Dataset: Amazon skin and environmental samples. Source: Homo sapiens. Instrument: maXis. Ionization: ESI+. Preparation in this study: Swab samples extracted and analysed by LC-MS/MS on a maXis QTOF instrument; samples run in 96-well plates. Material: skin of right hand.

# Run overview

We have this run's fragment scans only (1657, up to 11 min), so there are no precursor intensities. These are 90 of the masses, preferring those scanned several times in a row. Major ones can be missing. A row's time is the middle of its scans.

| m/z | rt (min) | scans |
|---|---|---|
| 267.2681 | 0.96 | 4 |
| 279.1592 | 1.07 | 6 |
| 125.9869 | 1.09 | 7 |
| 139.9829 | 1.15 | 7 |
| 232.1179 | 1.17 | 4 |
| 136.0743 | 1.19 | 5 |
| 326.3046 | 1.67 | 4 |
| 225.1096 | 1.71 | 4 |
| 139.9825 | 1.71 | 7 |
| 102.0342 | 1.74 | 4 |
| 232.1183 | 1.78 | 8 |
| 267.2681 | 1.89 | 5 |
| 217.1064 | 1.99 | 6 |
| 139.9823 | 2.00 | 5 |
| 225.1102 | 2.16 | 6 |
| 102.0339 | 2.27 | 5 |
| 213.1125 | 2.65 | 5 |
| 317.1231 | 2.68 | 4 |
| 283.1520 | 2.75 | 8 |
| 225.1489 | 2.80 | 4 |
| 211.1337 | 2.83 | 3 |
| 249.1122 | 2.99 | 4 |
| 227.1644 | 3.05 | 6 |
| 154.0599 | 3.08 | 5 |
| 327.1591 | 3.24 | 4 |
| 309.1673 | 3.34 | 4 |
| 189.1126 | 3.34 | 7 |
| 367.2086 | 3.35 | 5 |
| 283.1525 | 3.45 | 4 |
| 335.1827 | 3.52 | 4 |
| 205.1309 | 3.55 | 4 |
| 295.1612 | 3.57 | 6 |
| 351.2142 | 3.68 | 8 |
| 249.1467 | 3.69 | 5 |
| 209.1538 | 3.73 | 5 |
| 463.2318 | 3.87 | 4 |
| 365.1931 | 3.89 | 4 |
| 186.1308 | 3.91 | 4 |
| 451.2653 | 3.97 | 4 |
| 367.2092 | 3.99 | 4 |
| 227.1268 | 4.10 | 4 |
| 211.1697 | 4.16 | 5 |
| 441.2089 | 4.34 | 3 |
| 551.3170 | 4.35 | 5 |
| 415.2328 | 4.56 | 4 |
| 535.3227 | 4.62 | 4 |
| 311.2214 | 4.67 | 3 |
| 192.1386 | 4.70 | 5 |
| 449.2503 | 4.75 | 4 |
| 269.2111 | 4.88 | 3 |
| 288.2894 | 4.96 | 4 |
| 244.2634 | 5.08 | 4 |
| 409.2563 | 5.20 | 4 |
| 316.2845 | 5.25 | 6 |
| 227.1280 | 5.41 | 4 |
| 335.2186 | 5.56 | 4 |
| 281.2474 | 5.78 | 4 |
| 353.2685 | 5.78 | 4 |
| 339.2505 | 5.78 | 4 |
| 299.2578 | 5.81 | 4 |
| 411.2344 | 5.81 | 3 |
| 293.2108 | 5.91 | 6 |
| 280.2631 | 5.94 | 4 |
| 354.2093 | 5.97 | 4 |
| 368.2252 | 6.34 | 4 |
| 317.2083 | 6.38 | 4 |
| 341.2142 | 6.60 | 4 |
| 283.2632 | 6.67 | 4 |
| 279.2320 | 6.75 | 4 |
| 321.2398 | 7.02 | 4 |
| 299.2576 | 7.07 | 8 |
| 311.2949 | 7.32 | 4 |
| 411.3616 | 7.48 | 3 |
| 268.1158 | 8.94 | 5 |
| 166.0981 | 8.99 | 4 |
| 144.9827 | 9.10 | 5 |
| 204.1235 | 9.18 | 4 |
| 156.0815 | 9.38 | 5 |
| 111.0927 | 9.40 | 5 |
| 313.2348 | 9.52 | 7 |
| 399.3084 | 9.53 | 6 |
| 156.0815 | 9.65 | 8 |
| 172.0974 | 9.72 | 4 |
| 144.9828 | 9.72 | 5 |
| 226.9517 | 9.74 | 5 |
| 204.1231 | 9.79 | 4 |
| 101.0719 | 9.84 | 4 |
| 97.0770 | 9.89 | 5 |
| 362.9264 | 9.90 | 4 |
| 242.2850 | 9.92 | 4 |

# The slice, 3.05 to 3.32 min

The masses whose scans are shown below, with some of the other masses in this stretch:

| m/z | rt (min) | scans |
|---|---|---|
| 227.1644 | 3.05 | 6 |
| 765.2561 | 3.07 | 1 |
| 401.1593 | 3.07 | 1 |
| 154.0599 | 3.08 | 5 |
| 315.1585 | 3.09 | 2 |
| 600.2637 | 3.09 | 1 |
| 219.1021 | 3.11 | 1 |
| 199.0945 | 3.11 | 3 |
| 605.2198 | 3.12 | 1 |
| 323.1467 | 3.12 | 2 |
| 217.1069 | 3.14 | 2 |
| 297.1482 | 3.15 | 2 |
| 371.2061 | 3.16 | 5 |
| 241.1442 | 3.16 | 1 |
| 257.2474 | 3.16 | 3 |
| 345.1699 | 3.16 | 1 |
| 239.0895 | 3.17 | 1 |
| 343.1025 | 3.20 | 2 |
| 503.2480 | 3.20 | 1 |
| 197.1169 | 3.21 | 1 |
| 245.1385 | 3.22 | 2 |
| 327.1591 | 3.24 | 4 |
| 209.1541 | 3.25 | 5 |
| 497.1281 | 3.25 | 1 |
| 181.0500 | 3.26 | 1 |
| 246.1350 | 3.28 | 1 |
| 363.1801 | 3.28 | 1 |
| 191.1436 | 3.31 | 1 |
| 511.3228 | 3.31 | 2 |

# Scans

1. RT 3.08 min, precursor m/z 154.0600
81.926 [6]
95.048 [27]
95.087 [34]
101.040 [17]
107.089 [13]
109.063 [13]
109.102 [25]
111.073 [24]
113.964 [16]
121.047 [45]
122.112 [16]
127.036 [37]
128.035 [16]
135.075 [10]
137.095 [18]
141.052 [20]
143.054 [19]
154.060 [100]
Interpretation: Unassigned.

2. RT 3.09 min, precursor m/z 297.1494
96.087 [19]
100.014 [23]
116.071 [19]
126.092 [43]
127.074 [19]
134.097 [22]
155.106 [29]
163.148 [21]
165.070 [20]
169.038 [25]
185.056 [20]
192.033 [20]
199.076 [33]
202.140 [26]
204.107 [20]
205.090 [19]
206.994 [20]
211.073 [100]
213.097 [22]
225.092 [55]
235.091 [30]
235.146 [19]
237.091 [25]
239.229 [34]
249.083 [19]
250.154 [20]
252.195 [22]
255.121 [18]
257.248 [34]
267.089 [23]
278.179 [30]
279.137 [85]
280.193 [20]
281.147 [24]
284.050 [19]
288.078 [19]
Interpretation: Composition C19H21O3+; not identified further. Some main peaks are unassigned, so the spectrum may be mixed.

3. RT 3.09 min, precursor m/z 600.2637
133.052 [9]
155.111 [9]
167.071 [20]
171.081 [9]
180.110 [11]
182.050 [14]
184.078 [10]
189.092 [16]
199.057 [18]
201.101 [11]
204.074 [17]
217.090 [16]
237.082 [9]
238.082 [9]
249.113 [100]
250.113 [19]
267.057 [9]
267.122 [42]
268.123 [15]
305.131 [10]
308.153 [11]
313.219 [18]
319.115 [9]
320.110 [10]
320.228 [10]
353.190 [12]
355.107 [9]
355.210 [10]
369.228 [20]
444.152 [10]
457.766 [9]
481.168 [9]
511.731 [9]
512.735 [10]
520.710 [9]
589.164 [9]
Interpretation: Tentatively Lyoniresinol 9'-glucoside, COc1cc(C2c3c(cc(OC)c(O)c3OC)CC(CO)C2COC2OC(CO)C(O)C(O)C2O)cc(OC)c1O or a related isomer (C28H38O13, [M+NH4]+). A better scan would help confirm this.
Peak assignments:
167.071 = C9H11O3+
171.081 = C12H11O+
189.092 = C12H13O2+
249.113 = C14H17O4+
267.122 = C14H19O5+
305.131 = C24H17+
355.210 = C19H31O6+
369.228 = C20H33O6+
444.152 = C19H26NO11+
481.168 = C23H29O11+
Candidates for C28H38O13 [M+NH4]+, with the chance of each:
Lyoniresinol 9'-glucoside, COc1cc(C2c3c(cc(OC)c(O)c3OC)CC(CO)C2COC2OC(CO)C(O)C(O)C2O)cc(OC)c1O: 31%
Lyoniresinol 9-glucoside, COc1cc(C2c3c(cc(OC)c(O)c3OC)CC(COC3OC(CO)C(O)C(O)C3O)C2CO)cc(OC)c1O: 9%
none of these: 60%

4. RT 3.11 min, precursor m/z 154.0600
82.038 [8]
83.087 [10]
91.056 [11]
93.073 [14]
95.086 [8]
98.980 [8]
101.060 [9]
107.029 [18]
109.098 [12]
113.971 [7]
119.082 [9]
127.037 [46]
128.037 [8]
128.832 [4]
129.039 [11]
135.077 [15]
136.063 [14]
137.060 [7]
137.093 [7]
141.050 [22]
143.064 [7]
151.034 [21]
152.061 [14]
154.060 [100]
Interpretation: Fragments with one fitting formula: 101.060 C5H9O2+.

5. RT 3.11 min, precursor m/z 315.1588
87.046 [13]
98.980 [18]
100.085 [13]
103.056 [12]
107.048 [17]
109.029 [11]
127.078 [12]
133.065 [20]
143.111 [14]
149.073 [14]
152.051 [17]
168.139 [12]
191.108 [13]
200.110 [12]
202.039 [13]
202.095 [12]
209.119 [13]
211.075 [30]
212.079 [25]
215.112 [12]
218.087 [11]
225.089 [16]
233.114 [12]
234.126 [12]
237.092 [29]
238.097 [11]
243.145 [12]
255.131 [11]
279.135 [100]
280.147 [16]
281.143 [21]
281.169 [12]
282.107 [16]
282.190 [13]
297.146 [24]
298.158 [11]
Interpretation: Composition C19H23O4+; not identified further. A better scan would help confirm this.

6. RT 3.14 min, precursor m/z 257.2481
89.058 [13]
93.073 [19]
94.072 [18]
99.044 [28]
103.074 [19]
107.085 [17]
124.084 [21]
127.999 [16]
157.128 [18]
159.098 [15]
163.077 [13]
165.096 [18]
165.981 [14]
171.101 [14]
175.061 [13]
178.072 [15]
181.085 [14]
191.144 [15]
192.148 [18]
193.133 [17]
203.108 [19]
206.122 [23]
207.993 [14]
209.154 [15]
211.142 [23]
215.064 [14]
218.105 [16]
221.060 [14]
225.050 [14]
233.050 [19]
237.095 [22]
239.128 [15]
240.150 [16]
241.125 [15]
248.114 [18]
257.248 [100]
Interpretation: Best ion formula, uncertain: C16H33O2+. Some main peaks are unassigned, so the spectrum may be mixed.

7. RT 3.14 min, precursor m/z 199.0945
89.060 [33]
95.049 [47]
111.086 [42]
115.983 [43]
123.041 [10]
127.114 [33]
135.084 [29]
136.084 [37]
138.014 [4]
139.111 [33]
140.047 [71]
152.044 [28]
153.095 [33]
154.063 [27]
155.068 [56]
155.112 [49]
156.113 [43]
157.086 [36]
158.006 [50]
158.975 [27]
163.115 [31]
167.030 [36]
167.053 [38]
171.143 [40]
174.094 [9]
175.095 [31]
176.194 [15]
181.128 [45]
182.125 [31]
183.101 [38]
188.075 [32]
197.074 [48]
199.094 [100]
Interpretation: Fragments with one fitting formula: 89.060 C4H9O2+. Possible markers: 89.060 (polyethylene glycol unit).

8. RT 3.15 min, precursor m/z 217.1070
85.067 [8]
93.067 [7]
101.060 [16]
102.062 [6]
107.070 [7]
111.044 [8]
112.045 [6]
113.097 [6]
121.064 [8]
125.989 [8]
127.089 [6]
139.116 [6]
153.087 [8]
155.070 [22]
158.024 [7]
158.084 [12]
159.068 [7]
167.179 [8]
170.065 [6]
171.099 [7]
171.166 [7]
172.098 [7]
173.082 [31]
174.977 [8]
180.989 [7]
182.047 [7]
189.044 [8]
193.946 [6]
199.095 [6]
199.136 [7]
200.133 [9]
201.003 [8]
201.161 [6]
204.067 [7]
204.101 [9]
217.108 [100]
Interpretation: Best ion formula, uncertain: C10H17O5+.

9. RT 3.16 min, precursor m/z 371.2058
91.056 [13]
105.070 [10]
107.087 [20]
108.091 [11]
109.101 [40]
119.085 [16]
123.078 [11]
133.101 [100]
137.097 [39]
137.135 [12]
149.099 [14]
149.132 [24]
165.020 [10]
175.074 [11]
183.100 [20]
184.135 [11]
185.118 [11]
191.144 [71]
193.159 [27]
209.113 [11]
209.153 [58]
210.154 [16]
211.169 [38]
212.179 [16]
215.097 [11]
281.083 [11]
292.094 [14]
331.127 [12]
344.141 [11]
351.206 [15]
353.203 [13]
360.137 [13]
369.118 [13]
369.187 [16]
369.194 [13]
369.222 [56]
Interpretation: Best ion formula, uncertain: C19H31O7+.
Peak assignments:
105.070 = C8H9+
109.101 = C8H13+
119.085 = C9H11+
133.101 = C10H13+
137.097 = C9H13O+
149.132 = C11H17+
175.074 = C11H11O2+
185.118 = C10H17O3+
191.144 = C13H19O+
193.159 = C13H21O+
209.153 = C13H21O2+
211.169 = C13H23O2+

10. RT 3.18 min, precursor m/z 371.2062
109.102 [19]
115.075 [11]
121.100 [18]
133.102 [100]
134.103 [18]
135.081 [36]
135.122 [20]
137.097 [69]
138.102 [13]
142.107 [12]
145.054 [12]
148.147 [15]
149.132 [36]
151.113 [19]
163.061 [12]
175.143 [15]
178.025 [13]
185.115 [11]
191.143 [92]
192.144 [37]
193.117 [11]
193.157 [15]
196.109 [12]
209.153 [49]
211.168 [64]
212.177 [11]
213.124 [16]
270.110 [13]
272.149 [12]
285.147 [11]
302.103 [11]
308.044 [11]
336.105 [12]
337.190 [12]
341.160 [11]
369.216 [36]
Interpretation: Composition C19H31O7+; not identified further.
Peak assignments:
109.102 = C8H13+
115.075 = C6H11O2+
121.100 = C9H13+
133.102 = C10H13+
135.081 = C9H11O+
137.097 = C9H13O+
149.132 = C11H17+
191.143 = C13H19O+
196.109 = C11H16O3+•
209.153 = C13H21O2+
270.110 = C13H18O6+•
285.147 = C18H21O3+
341.160 = C17H25O7+ loss of C2H6

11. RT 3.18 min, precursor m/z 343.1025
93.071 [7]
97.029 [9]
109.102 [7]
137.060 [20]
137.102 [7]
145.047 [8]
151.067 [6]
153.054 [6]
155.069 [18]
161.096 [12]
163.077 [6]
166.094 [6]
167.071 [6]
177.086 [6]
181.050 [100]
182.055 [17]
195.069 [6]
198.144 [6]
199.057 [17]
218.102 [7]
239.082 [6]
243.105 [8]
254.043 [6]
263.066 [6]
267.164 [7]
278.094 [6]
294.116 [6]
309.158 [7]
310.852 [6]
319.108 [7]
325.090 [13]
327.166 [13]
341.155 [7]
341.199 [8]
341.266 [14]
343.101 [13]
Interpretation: Best ion formula, uncertain: C15H19O9+.
Peak assignments:
93.071 = C7H9+
97.029 = C5H5O2+
109.102 = C8H13+
137.060 = C8H9O2+
153.054 = C8H9O3+
161.096 = C11H13O+
167.071 = C9H11O3+
181.050 = C9H9O4+
343.101 = C15H19O9+ precursor

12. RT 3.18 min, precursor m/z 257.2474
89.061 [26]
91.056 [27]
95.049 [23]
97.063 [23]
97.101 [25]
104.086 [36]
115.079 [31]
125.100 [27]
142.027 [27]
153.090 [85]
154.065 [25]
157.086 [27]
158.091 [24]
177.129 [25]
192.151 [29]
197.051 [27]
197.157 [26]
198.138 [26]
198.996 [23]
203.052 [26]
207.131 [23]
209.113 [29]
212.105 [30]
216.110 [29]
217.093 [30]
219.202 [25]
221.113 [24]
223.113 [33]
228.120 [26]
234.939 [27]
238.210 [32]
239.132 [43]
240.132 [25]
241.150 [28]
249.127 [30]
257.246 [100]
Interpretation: Best ion formula, uncertain: C16H33O2+. Some main peaks are unassigned, so the spectrum may be mixed.

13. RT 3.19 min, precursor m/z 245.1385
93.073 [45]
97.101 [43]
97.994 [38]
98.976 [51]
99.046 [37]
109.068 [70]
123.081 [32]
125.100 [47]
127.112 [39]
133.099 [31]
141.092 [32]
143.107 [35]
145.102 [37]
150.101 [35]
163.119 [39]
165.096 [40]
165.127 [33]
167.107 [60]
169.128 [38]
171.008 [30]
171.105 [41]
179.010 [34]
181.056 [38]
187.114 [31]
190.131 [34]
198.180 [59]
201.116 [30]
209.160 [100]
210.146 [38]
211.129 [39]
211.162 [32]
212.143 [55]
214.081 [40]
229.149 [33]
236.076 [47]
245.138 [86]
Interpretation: Best ion formula, uncertain: C12H21O5+. A better scan would help confirm this. Some main peaks are unassigned, so the spectrum may be mixed.

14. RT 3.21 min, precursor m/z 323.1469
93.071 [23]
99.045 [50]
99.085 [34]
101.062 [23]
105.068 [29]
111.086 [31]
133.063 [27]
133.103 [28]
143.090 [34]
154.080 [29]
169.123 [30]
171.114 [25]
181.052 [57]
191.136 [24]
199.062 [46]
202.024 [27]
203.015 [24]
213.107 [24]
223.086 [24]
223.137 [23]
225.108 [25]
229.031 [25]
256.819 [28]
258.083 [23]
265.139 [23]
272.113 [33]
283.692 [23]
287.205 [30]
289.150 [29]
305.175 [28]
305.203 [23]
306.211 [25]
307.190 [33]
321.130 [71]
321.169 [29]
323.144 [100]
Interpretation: Best ion formula, uncertain: C15H24NaO6+. Some main peaks are unassigned, so the spectrum may be mixed.

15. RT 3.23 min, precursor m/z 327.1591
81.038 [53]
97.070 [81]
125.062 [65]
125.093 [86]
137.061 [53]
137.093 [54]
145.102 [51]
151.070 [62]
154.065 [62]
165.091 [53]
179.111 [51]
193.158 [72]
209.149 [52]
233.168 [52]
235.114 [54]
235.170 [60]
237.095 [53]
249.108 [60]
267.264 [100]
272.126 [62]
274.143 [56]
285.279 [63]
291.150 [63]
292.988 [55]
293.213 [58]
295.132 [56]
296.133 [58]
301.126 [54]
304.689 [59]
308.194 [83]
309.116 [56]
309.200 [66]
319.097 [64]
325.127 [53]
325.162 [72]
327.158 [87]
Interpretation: Composition C20H23O4+; not identified further. A better scan would help confirm this. Some main peaks are unassigned, so the spectrum may be mixed.

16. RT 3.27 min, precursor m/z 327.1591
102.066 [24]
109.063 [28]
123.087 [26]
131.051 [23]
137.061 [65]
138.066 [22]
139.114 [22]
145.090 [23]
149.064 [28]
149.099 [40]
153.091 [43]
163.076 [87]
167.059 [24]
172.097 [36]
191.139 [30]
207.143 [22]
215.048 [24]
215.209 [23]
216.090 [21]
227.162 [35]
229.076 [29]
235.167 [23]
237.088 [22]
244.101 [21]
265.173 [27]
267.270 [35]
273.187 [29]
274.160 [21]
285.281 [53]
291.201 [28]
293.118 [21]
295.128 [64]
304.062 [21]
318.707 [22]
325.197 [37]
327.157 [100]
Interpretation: Best ion formula, uncertain: C20H23O4+. Some main peaks are unassigned, so the spectrum may be mixed.

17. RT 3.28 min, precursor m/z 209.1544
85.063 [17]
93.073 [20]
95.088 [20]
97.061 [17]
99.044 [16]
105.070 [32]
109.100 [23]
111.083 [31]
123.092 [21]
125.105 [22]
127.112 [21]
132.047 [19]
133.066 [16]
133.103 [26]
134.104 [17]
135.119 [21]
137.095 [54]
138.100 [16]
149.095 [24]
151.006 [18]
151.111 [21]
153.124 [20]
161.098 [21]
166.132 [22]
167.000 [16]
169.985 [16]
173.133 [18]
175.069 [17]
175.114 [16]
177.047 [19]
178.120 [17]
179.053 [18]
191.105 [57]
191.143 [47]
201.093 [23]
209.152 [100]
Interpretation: Losses from the precursor: H2O to 191.143, 2 H2O to 173.133. Fragments with one fitting formula: 105.070 C8H9+.

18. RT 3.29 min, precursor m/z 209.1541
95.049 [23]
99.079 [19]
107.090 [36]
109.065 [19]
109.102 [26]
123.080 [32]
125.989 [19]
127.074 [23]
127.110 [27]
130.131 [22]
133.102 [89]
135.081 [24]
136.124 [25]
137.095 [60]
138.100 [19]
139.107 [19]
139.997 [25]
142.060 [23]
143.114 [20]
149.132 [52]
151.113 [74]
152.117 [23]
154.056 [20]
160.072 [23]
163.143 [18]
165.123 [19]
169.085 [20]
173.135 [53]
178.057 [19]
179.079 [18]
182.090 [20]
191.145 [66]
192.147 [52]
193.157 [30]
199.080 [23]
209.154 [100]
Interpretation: Composition C13H21O2+; not identified further. A better scan would help confirm this.

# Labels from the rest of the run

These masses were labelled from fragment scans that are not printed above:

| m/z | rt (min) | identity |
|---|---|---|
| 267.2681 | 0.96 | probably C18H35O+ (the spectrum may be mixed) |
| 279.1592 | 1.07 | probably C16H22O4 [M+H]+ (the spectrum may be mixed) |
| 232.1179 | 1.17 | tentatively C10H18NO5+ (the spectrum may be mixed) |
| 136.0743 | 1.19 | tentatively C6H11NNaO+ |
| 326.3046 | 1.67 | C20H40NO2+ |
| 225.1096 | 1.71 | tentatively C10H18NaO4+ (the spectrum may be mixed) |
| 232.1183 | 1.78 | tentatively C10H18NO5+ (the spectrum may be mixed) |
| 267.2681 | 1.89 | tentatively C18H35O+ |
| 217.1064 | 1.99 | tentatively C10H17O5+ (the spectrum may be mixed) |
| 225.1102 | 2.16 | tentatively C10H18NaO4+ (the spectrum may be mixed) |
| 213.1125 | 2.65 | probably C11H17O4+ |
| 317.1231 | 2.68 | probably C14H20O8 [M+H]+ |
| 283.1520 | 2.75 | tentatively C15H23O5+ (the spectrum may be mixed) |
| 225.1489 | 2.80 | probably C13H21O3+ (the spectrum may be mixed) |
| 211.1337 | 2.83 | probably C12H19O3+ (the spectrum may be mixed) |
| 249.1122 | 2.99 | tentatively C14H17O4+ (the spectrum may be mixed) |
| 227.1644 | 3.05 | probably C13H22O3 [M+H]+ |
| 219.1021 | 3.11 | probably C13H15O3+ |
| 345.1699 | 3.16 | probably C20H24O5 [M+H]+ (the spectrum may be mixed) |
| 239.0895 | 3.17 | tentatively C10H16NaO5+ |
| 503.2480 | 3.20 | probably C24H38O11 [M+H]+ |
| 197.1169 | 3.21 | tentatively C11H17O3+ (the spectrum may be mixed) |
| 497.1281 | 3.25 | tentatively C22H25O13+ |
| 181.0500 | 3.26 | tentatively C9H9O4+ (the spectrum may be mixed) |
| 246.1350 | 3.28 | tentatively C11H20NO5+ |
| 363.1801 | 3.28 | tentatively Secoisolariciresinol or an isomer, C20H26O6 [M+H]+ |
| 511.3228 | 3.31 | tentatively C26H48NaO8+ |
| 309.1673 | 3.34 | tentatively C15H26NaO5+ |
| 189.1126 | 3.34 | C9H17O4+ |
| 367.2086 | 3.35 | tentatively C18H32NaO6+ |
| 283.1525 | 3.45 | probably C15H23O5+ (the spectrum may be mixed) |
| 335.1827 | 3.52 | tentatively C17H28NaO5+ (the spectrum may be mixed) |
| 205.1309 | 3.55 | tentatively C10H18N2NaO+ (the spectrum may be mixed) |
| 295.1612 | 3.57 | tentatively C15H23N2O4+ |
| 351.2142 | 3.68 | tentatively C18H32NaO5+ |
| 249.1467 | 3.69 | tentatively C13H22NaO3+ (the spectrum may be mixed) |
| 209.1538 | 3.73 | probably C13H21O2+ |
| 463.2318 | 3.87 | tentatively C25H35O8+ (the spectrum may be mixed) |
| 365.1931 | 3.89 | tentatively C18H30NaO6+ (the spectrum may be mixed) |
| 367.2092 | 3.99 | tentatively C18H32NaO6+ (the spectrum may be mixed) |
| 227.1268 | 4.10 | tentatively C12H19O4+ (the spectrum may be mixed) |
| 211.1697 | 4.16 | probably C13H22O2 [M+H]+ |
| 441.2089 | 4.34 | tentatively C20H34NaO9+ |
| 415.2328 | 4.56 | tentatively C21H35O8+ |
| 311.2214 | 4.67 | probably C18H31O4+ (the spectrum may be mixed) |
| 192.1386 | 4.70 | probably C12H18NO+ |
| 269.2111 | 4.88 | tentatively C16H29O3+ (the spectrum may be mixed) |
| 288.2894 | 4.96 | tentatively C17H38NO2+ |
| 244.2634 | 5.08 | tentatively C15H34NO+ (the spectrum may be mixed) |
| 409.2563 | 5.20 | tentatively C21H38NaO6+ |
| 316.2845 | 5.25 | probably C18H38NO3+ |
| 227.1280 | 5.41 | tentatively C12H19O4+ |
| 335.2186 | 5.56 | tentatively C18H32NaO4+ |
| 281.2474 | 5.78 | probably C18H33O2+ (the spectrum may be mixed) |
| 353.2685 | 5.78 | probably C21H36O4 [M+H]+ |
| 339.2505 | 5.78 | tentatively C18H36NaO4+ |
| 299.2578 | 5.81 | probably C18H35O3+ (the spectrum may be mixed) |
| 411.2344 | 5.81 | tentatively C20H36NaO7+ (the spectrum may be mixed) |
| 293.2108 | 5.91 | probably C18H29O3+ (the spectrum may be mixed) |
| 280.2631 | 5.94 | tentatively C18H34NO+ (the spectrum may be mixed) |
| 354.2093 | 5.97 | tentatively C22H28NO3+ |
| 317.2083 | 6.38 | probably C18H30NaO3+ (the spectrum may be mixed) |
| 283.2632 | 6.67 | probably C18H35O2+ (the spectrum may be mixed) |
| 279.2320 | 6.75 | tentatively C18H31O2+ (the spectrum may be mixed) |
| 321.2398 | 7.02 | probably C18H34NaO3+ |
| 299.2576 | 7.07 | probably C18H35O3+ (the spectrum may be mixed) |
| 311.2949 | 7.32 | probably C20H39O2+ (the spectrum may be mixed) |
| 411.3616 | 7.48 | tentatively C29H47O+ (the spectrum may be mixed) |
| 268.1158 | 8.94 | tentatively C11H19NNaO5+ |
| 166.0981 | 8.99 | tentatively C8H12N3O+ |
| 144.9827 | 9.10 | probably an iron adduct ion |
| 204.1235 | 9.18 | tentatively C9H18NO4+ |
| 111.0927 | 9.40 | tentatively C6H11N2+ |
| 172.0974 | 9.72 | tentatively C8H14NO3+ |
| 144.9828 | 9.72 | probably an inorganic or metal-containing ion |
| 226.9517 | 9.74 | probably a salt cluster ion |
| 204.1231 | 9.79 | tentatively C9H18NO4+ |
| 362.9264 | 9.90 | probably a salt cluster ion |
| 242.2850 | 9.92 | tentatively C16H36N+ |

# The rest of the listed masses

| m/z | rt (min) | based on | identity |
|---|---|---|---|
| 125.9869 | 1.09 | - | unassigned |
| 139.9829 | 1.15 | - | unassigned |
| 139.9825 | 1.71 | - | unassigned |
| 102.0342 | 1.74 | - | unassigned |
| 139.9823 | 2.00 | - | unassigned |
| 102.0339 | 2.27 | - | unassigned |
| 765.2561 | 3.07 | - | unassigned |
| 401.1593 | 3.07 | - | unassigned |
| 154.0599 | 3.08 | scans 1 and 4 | unassigned |
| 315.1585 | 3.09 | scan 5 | probably C19H23O4+ |
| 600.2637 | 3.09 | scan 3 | tentatively Lyoniresinol 9'-glucoside or an isomer, C28H38O13 [M+NH4]+ |
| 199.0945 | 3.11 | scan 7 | unassigned |
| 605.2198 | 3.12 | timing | probably [M+Na]+ of the molecule that gives 600.2637 (tentatively Lyoniresinol 9'-glucoside or an isomer) |
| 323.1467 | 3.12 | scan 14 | tentatively C15H24NaO6+ (the spectrum may be mixed) |
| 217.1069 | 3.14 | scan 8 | tentatively C10H17O5+ |
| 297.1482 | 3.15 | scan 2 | probably C19H21O3+ (the spectrum may be mixed) |
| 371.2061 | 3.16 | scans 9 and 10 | tentatively C19H31O7+ |
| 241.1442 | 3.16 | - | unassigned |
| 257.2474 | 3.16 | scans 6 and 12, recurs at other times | tentatively C16H33O2+ (the spectrum may be mixed) (perhaps background, or a peak's tail) |
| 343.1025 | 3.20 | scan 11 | tentatively C15H19O9+ |
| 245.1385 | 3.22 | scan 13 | tentatively C12H21O5+ (the spectrum may be mixed) |
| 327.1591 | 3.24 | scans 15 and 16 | probably C20H23O4+ (the spectrum may be mixed) |
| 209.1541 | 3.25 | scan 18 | probably C13H21O2+ |
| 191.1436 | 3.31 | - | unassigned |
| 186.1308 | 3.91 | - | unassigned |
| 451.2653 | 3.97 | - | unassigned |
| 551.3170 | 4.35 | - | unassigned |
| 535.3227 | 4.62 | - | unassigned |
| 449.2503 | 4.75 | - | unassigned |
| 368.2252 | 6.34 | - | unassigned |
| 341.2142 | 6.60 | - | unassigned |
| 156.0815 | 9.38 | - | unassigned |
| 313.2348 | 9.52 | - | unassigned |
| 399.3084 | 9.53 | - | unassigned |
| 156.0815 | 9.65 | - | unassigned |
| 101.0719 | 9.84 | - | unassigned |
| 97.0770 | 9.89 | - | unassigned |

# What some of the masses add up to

- At 3.09 min, 2 masses probably come from one molecule, tentatively Lyoniresinol 9'-glucoside or an isomer (C28H38O13): 600.2637 [M+NH4]+ and 605.2198 [M+Na]+.